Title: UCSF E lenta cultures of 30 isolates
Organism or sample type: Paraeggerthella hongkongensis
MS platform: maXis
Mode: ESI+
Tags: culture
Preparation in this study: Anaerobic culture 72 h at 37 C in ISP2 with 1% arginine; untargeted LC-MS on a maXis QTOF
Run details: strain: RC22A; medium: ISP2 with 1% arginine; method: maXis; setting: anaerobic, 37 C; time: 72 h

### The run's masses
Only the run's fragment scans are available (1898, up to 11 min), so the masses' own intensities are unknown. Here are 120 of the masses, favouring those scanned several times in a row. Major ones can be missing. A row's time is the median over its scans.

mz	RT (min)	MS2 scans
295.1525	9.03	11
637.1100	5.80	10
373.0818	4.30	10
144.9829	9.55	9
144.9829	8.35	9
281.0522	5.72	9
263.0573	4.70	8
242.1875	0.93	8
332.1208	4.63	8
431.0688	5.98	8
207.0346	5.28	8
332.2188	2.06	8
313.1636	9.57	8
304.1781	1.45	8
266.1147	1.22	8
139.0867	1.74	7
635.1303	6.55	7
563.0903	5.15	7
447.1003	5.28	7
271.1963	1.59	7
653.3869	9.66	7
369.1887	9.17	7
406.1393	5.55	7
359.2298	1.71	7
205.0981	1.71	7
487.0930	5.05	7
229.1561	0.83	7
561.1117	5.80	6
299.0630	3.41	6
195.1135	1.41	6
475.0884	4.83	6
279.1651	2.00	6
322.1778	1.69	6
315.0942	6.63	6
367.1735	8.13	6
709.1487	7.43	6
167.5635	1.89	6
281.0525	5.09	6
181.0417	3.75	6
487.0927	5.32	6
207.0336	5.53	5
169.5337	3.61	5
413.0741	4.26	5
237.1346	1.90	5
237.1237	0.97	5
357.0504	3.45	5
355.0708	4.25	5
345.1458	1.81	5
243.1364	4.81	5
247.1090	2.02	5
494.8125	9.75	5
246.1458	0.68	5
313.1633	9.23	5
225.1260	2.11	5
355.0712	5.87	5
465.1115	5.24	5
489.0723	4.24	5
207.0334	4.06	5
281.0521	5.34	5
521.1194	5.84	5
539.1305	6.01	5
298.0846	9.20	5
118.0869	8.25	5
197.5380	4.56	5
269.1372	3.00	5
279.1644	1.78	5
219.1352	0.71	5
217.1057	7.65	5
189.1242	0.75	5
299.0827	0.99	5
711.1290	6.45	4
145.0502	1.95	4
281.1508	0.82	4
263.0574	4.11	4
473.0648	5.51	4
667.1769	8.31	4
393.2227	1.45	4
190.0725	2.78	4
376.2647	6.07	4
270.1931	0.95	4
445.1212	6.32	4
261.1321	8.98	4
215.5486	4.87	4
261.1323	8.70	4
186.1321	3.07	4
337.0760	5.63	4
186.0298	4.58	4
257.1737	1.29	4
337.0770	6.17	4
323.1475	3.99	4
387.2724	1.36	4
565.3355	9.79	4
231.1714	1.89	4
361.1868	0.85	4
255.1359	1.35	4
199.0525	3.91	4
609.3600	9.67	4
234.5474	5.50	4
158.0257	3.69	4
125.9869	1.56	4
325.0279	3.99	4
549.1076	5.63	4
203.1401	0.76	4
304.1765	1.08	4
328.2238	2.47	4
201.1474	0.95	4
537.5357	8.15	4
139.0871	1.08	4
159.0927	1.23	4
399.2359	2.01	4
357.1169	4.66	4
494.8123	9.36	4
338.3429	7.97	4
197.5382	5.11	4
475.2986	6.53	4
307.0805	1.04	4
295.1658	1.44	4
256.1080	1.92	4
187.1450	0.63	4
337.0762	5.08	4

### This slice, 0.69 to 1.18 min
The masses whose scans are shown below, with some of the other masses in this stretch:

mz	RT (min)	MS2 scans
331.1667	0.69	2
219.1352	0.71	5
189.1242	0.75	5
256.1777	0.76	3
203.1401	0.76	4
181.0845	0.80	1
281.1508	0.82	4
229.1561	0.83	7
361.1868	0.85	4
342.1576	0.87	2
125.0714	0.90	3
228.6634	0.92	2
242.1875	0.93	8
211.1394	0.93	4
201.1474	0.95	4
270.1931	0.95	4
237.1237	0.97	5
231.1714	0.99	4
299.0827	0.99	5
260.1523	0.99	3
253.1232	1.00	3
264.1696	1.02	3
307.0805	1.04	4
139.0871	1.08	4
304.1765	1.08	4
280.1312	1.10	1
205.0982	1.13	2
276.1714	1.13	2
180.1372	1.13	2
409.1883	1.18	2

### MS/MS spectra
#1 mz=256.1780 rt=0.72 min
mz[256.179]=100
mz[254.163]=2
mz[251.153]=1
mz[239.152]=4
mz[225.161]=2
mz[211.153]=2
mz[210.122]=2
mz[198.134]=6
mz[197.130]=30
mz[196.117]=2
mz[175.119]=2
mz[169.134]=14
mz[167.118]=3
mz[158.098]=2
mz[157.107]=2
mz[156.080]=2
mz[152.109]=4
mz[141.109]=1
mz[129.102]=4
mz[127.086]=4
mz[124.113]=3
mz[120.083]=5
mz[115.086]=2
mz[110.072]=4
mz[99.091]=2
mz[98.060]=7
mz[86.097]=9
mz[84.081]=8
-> C11H22N5O2+; most likely C11H21N5O2 as [M+H]+. No structure assigned. Likely class: Carboxylic acids and derivatives.
Assigned peaks: 84.081 C5H10N+; 86.097 C5H12N+; 98.060 C5H8NO+; 99.091 C5H11N2+; 110.072 C5H8N3+; 115.086 C5H11N2O+; 124.113 C8H14N+; 127.086 C6H11N2O+; 129.102 C6H13N2O+; 167.118 C9H15N2O+; 169.134 C9H17N2O+; 175.119 C6H15N4O2+; 197.130 C10H17N2O2+; 239.152 C11H19N4O2+; 256.179 C11H22N5O2+ (precursor)
Chance of each structure for C11H21N5O2 [M+H]+: CC(C)C1NC(=O)C(CCCNC(=N)N)NC1=O (in silico) (0.11); not listed (0.89)

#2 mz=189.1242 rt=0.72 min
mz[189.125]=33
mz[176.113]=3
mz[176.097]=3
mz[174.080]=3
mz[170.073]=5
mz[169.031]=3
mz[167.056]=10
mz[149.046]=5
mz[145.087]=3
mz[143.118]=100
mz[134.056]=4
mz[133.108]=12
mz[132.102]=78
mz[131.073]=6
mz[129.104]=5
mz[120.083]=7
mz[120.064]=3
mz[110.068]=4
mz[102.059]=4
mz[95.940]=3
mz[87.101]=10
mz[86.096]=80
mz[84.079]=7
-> Tentatively Gly-Leu, CC(C)CC(NC(=O)CN)C(=O)O or a related isomer (C8H16N2O3, [M+H]+). Likely class: Carboxylic acids and derivatives. This scan alone may not settle the call.
Assigned peaks: 86.096 C5H12N+; 132.102 C6H14NO2+; 143.118 C7H15N2O+; 189.125 C8H17N2O3+ (precursor)

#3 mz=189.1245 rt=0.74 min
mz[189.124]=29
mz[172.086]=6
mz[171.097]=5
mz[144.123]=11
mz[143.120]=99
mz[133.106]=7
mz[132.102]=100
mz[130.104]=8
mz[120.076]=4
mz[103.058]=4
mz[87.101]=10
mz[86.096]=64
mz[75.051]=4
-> Tentatively Gly-Leu, CC(C)CC(NC(=O)CN)C(=O)O or a related isomer (C8H16N2O3, [M+H]+). Likely class: Carboxylic acids and derivatives. This scan alone may not settle the call.
Assigned peaks: 86.096 C5H12N+; 132.102 C6H14NO2+; 189.124 C8H17N2O3+ (precursor)

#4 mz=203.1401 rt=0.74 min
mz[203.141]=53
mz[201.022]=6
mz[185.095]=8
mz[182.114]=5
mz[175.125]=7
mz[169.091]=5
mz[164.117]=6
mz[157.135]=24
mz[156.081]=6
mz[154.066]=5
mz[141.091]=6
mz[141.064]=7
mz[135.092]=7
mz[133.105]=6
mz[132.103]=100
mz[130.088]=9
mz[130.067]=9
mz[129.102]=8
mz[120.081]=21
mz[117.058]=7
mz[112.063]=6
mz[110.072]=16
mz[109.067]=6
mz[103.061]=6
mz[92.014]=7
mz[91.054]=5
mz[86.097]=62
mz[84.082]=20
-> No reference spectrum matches. No confident formula. Losses from the precursor: CH2O2 to 157.135. Small ions: 135.092 C8H11N2+, 86.097 C5H12N+, 84.082 C5H10N+.

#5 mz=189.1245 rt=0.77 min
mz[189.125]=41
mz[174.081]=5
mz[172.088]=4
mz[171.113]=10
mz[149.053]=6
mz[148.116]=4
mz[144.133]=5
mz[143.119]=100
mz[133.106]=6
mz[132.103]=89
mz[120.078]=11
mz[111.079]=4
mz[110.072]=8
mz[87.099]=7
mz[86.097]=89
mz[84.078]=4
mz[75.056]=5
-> C8H17N2O3+; most likely C8H16N2O3 as [M+H]+. No structure assigned. Likely class: Carboxylic acids and derivatives.
Assigned peaks: 75.056 C2H7N2O+; 86.097 C5H12N+; 132.103 C6H14NO2+; 143.119 C7H15N2O+; 171.113 C8H15N2O2+; 189.125 C8H17N2O3+ (precursor)
Chance of each structure for C8H16N2O3 [M+H]+: Gly-Ile, CCC(C)C(NC(=O)CN)C(=O)O (0.17); not listed (0.83)

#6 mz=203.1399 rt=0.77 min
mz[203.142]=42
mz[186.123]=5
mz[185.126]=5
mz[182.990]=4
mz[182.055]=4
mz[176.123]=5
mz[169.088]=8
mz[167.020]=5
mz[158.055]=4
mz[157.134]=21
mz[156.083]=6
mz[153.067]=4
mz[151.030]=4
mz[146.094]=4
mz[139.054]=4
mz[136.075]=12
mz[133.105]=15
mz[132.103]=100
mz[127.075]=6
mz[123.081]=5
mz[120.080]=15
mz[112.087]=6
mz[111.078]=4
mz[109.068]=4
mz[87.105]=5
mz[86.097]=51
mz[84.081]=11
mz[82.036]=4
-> C9H19N2O3+; most likely C9H18N2O3 as [M+H]+. No structure assigned. Likely class: Carboxylic acids and derivatives.
Assigned peaks: 84.081 C5H10N+; 86.097 C5H12N+; 120.080 C8H10N+; 123.081 C8H11O+; 127.075 C7H11O2+; 132.103 C6H14NO2+; 136.075 C8H10NO+; 157.134 C8H17N2O+
Chance of each structure for C9H18N2O3 [M+H]+: Ala-Leu, CC(C)CC(NC(=O)C(C)N)C(=O)O (0.35); Ala-Ile, CCC(C)C(NC(=O)C(C)N)C(=O)O (0.18); not listed (0.47)

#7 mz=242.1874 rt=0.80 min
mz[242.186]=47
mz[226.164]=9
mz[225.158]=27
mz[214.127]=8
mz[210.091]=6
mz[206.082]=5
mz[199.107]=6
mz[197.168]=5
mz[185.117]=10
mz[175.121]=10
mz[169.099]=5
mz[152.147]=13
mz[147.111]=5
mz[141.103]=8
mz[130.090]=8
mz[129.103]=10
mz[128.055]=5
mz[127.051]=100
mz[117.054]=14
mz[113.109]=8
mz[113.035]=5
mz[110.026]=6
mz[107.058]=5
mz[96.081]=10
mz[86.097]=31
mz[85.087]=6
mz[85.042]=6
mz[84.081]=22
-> Composition C12H24N3O2+; not identified further.
Assigned peaks: 84.081 C5H10N+; 86.097 C5H12N+; 96.081 C6H10N+; 113.035 C4H5N2O2+; 127.051 C5H7N2O2+; 129.103 C6H13N2O+; 141.103 C7H13N2O+; 242.186 C12H24N3O2+ (precursor)

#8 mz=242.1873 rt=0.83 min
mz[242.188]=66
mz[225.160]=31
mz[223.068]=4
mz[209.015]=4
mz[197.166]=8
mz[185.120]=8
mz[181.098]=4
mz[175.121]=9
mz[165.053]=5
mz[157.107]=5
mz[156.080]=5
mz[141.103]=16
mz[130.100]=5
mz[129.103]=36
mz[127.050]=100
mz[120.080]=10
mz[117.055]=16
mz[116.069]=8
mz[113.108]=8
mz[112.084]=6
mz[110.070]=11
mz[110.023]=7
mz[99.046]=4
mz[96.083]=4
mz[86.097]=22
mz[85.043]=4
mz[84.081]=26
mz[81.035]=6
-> Composition C12H24N3O2+; not identified further.
Assigned peaks: 84.081 C5H10N+; 86.097 C5H12N+; 110.023 C5H4NO2+; 113.108 C6H13N2+; 120.080 C8H10N+; 127.050 C5H7N2O2+; 129.103 C6H13N2O+; 141.103 C7H13N2O+; 197.166 C11H21N2O+; 225.160 C12H21N2O2+; 242.188 C12H24N3O2+ (precursor)

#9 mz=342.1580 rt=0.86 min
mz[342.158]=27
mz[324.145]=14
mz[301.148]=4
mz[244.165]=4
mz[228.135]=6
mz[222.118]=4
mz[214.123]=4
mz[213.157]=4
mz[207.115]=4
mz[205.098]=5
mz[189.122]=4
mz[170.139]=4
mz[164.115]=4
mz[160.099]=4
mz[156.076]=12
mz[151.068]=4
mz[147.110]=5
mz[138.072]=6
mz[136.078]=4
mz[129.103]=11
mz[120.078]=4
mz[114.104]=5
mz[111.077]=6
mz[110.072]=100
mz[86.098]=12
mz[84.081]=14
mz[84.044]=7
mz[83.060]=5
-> Composition C17H20N5O3+; not identified further.
Assigned peaks: 83.060 C4H7N2+; 84.044 C4H6NO+; 84.081 C5H10N+; 110.072 C5H8N3+; 129.103 C6H13N2O+; 205.098 C11H13N2O2+; 324.145 C17H18N5O2+; 342.158 C17H20N5O3+ (precursor)

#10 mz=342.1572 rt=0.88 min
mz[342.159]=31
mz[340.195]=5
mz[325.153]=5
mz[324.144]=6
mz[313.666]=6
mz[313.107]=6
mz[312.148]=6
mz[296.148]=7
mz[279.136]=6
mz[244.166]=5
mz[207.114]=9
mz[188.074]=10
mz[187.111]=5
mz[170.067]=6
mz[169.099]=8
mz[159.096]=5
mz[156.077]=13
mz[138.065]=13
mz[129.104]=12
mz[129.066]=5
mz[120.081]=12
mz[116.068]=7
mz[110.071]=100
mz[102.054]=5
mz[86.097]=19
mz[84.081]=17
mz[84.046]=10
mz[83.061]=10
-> Composition C17H20N5O3+; not identified further.
Assigned peaks: 83.061 C4H7N2+; 84.081 C5H10N+; 86.097 C5H12N+; 102.054 C4H8NO2+; 110.071 C5H8N3+; 120.081 C8H10N+; 129.066 C5H9N2O2+; 156.077 C6H10N3O2+; 170.067 C5H8N5O2+; 187.111 C13H15O+; 207.114 C11H15N2O2+; 312.148 C16H18N5O2+; 324.144 C17H18N5O2+; 342.159 C17H20N5O3+ (precursor)

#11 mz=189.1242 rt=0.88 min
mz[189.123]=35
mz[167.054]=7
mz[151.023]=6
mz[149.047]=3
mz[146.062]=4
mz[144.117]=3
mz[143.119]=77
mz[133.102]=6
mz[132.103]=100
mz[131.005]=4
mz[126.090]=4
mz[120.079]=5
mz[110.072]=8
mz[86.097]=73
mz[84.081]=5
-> C8H17N2O3+; most likely C8H16N2O3 as [M+H]+. No structure assigned. Likely class: Carboxylic acids and derivatives.
Assigned peaks: 84.081 C5H10N+; 86.097 C5H12N+; 132.103 C6H14NO2+; 143.119 C7H15N2O+; 189.123 C8H17N2O3+ (precursor)
Chance of each structure for C8H16N2O3 [M+H]+: Gly-Ile, CCC(C)C(NC(=O)CN)C(=O)O (0.17); not listed (0.83)

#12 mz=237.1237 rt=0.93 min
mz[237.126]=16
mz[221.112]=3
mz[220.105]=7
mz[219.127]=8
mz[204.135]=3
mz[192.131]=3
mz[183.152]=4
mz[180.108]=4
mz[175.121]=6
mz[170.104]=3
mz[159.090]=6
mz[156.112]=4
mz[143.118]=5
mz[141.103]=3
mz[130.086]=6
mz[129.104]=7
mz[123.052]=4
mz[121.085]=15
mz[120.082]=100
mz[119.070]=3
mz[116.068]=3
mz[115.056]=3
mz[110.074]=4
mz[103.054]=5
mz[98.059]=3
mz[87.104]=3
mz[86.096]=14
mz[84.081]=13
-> C12H17N2O3+; most likely C12H16N2O3 as [M+H]+. No structure assigned. Likely class: Carboxylic acids and derivatives.
Assigned peaks: 84.081 C5H10N+; 86.096 C5H12N+; 103.054 C8H7+; 120.082 C8H10N+; 130.086 C6H12NO2+; 237.126 C12H17N2O3+ (precursor)

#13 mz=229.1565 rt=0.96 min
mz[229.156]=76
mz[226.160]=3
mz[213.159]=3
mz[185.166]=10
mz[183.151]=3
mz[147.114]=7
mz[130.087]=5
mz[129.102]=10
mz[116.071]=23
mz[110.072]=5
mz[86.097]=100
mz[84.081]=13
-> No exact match. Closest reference: H-Leu-Ile-OH, CCC(C)C(NC(=O)C(N)CC(C)C)C(=O)O ([M+H]+ 245.1860), shifted by -16.0313 (-CH4). That gives C11H20N2O3 ([M+H]+). The scaffold is a hypothesis.
Assigned peaks: 84.081 C5H10N+; 86.097 C5H12N+; 116.071 C5H10NO2+; 129.102 C6H13N2O+; 130.087 C6H12NO2+; 185.166 C10H21N2O+; 229.156 C11H21N2O3+ (precursor)

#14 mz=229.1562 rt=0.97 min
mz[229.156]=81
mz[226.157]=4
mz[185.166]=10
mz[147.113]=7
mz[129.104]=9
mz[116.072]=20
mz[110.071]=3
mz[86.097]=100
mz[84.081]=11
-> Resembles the [M+H]+ spectrum of H-Leu-Ile-OH (CCC(C)C(NC(=O)C(N)CC(C)C)C(=O)O, m/z 245.1860); the precursor differs by -CH4. So [M+H]+ of C11H20N2O3. The scaffold is a hypothesis.
Assigned peaks: 84.081 C5H10N+; 86.097 C5H12N+; 116.072 C5H10NO2+; 129.104 C6H13N2O+; 185.166 C10H21N2O+; 229.156 C11H21N2O3+ (precursor)

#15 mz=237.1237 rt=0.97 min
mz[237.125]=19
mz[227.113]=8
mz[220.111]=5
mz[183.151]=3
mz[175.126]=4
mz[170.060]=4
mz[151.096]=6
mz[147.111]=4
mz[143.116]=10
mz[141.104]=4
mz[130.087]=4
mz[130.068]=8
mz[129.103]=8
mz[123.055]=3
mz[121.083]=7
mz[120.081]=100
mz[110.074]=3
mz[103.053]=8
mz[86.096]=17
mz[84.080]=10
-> C12H17N2O3+; most likely C12H16N2O3 as [M+H]+. No structure assigned. Likely class: Carboxylic acids and derivatives.
Assigned peaks: 84.080 C5H10N+; 86.096 C5H12N+; 120.081 C8H10N+; 129.103 C6H13N2O+; 130.087 C6H12NO2+; 170.060 C11H8NO+; 237.125 C12H17N2O3+ (precursor)

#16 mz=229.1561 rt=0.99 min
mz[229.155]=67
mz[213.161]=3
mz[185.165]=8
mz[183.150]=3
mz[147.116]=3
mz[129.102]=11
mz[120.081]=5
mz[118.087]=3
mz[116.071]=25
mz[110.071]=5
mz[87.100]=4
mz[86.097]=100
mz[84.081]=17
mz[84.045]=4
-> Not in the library, but it fragments like Leu-Glu (CC(C)CC(N)C(=O)NC(CCC(=O)O)C(=O)O) offset by -31.9898 = -O2. So [M+H]+ of C11H20N2O3. The scaffold is a hypothesis.
Assigned peaks: 84.045 C4H6NO+; 84.081 C5H10N+; 86.097 C5H12N+; 116.071 C5H10NO2+; 118.087 C5H12NO2+; 129.102 C6H13N2O+; 183.150 C10H19N2O+; 229.155 C11H21N2O3+ (precursor)

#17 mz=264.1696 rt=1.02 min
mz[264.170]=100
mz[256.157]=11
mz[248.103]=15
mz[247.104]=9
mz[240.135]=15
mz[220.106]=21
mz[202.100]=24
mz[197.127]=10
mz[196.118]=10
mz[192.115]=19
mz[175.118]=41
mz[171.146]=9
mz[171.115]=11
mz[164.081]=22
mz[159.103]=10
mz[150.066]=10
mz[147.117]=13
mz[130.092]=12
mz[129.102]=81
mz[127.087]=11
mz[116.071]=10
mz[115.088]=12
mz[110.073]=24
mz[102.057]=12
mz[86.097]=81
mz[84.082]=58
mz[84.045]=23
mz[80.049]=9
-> Composition C12H23N3NaO2+; not identified further. This ion alone may not settle the call.
Assigned peaks: 80.049 C5H6N+; 84.045 C4H6NO+; 86.097 C5H12N+; 115.088 C5H11N2O+; 116.071 C5H10NO2+; 127.087 C6H11N2O+; 129.102 C6H13N2O+; 147.117 C11H15+; 197.127 C8H18N2NaO2+; 220.106 C9H15N3NaO2+; 264.170 C12H23N3NaO2+ (precursor)

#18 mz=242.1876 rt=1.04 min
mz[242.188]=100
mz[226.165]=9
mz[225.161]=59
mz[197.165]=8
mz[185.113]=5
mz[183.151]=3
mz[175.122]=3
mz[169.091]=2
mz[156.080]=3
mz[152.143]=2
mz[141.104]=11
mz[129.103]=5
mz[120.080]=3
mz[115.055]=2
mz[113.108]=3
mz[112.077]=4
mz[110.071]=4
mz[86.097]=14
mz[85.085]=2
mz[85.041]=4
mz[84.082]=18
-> C12H24N3O2+; most likely C12H23N3O2 as [M+H]+. No structure assigned.
Assigned peaks: 84.082 C5H10N+; 85.041 C3H5N2O+; 86.097 C5H12N+; 110.071 C5H8N3+; 113.108 C6H13N2+; 120.080 C8H10N+; 129.103 C6H13N2O+; 197.165 C11H21N2O+; 225.161 C12H21N2O2+; 242.188 C12H24N3O2+ (precursor)
Chance of each structure for C12H23N3O2 [M+H]+: 3-(4-aminobutyl)-6-(2-methylpropyl)piperazine-2,5-dione, CC(C)CC1NC(=O)C(CCCCN)NC1=O (0.40); 3-(4-aminobutyl)-6-[(2S)-butan-2-yl]piperazine-2,5-dione, CCC(C)C1NC(=O)C(CCCCN)NC1=O (in silico) (0.10); not listed (0.50)

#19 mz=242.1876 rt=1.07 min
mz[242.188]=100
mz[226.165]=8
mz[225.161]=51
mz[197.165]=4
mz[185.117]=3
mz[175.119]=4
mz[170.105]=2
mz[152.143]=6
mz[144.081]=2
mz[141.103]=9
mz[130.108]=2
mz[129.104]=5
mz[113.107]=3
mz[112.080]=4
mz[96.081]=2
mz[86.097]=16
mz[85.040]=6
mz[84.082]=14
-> C12H24N3O2+; most likely C12H23N3O2 as [M+H]+. No structure assigned.
Assigned peaks: 84.082 C5H10N+; 85.040 C3H5N2O+; 86.097 C5H12N+; 113.107 C6H13N2+; 141.103 C7H13N2O+; 197.165 C11H21N2O+; 225.161 C12H21N2O2+; 242.188 C12H24N3O2+ (precursor)
Chance of each structure for C12H23N3O2 [M+H]+: 3-(4-aminobutyl)-6-(2-methylpropyl)piperazine-2,5-dione, CC(C)CC1NC(=O)C(CCCCN)NC1=O (0.40); 3-(4-aminobutyl)-6-[(2S)-butan-2-yl]piperazine-2,5-dione, CCC(C)C1NC(=O)C(CCCCN)NC1=O (in silico) (0.10); not listed (0.50)

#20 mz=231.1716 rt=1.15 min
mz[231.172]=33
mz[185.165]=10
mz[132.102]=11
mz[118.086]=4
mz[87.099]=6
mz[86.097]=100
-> Tentatively H-Ile-Val-OH, CCC(C)C(N)C(=O)NC(C(=O)O)C(C)C or a related isomer (C11H22N2O3, [M+H]+).
Assigned peaks: 86.097 C5H12N+; 132.102 C6H14NO2+; 185.165 C10H21N2O+; 231.172 C11H23N2O3+ (precursor)

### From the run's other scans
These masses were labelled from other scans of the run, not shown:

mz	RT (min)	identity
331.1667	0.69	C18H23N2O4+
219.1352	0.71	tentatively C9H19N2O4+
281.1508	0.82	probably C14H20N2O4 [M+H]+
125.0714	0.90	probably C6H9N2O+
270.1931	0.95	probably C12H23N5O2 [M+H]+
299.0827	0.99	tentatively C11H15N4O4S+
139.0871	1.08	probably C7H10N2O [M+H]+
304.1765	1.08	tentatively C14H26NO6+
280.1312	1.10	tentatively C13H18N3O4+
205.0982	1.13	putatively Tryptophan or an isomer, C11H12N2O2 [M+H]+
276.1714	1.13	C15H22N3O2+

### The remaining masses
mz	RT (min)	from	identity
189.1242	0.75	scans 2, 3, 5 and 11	tentatively Gly-Leu or an isomer, C8H16N2O3 [M+H]+
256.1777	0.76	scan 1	probably C11H21N5O2 [M+H]+
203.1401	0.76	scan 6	probably C9H18N2O3 [M+H]+
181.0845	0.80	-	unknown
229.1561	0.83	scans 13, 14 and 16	probably C11H20N2O3 [M+H]+
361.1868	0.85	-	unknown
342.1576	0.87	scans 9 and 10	C17H20N5O3+
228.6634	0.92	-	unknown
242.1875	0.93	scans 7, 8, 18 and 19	probably C12H23N3O2 [M+H]+
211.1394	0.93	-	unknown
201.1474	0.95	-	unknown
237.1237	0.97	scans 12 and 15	probably C12H16N2O3 [M+H]+
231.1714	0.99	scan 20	tentatively H-Ile-Val-OH or an isomer, C11H22N2O3 [M+H]+
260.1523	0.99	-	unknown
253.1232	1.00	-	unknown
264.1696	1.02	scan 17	probably C12H23N3NaO2+
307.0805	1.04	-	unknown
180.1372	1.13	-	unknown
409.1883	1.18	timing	probably [2M+H]+ of the molecule that gives 205.0982 (putatively Tryptophan or an isomer)

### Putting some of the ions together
- At 1.13 min, 2 masses probably come from one molecule, putatively Tryptophan or an isomer (C11H12N2O2): 205.0982 [M+H]+ and 409.1883 [2M+H]+.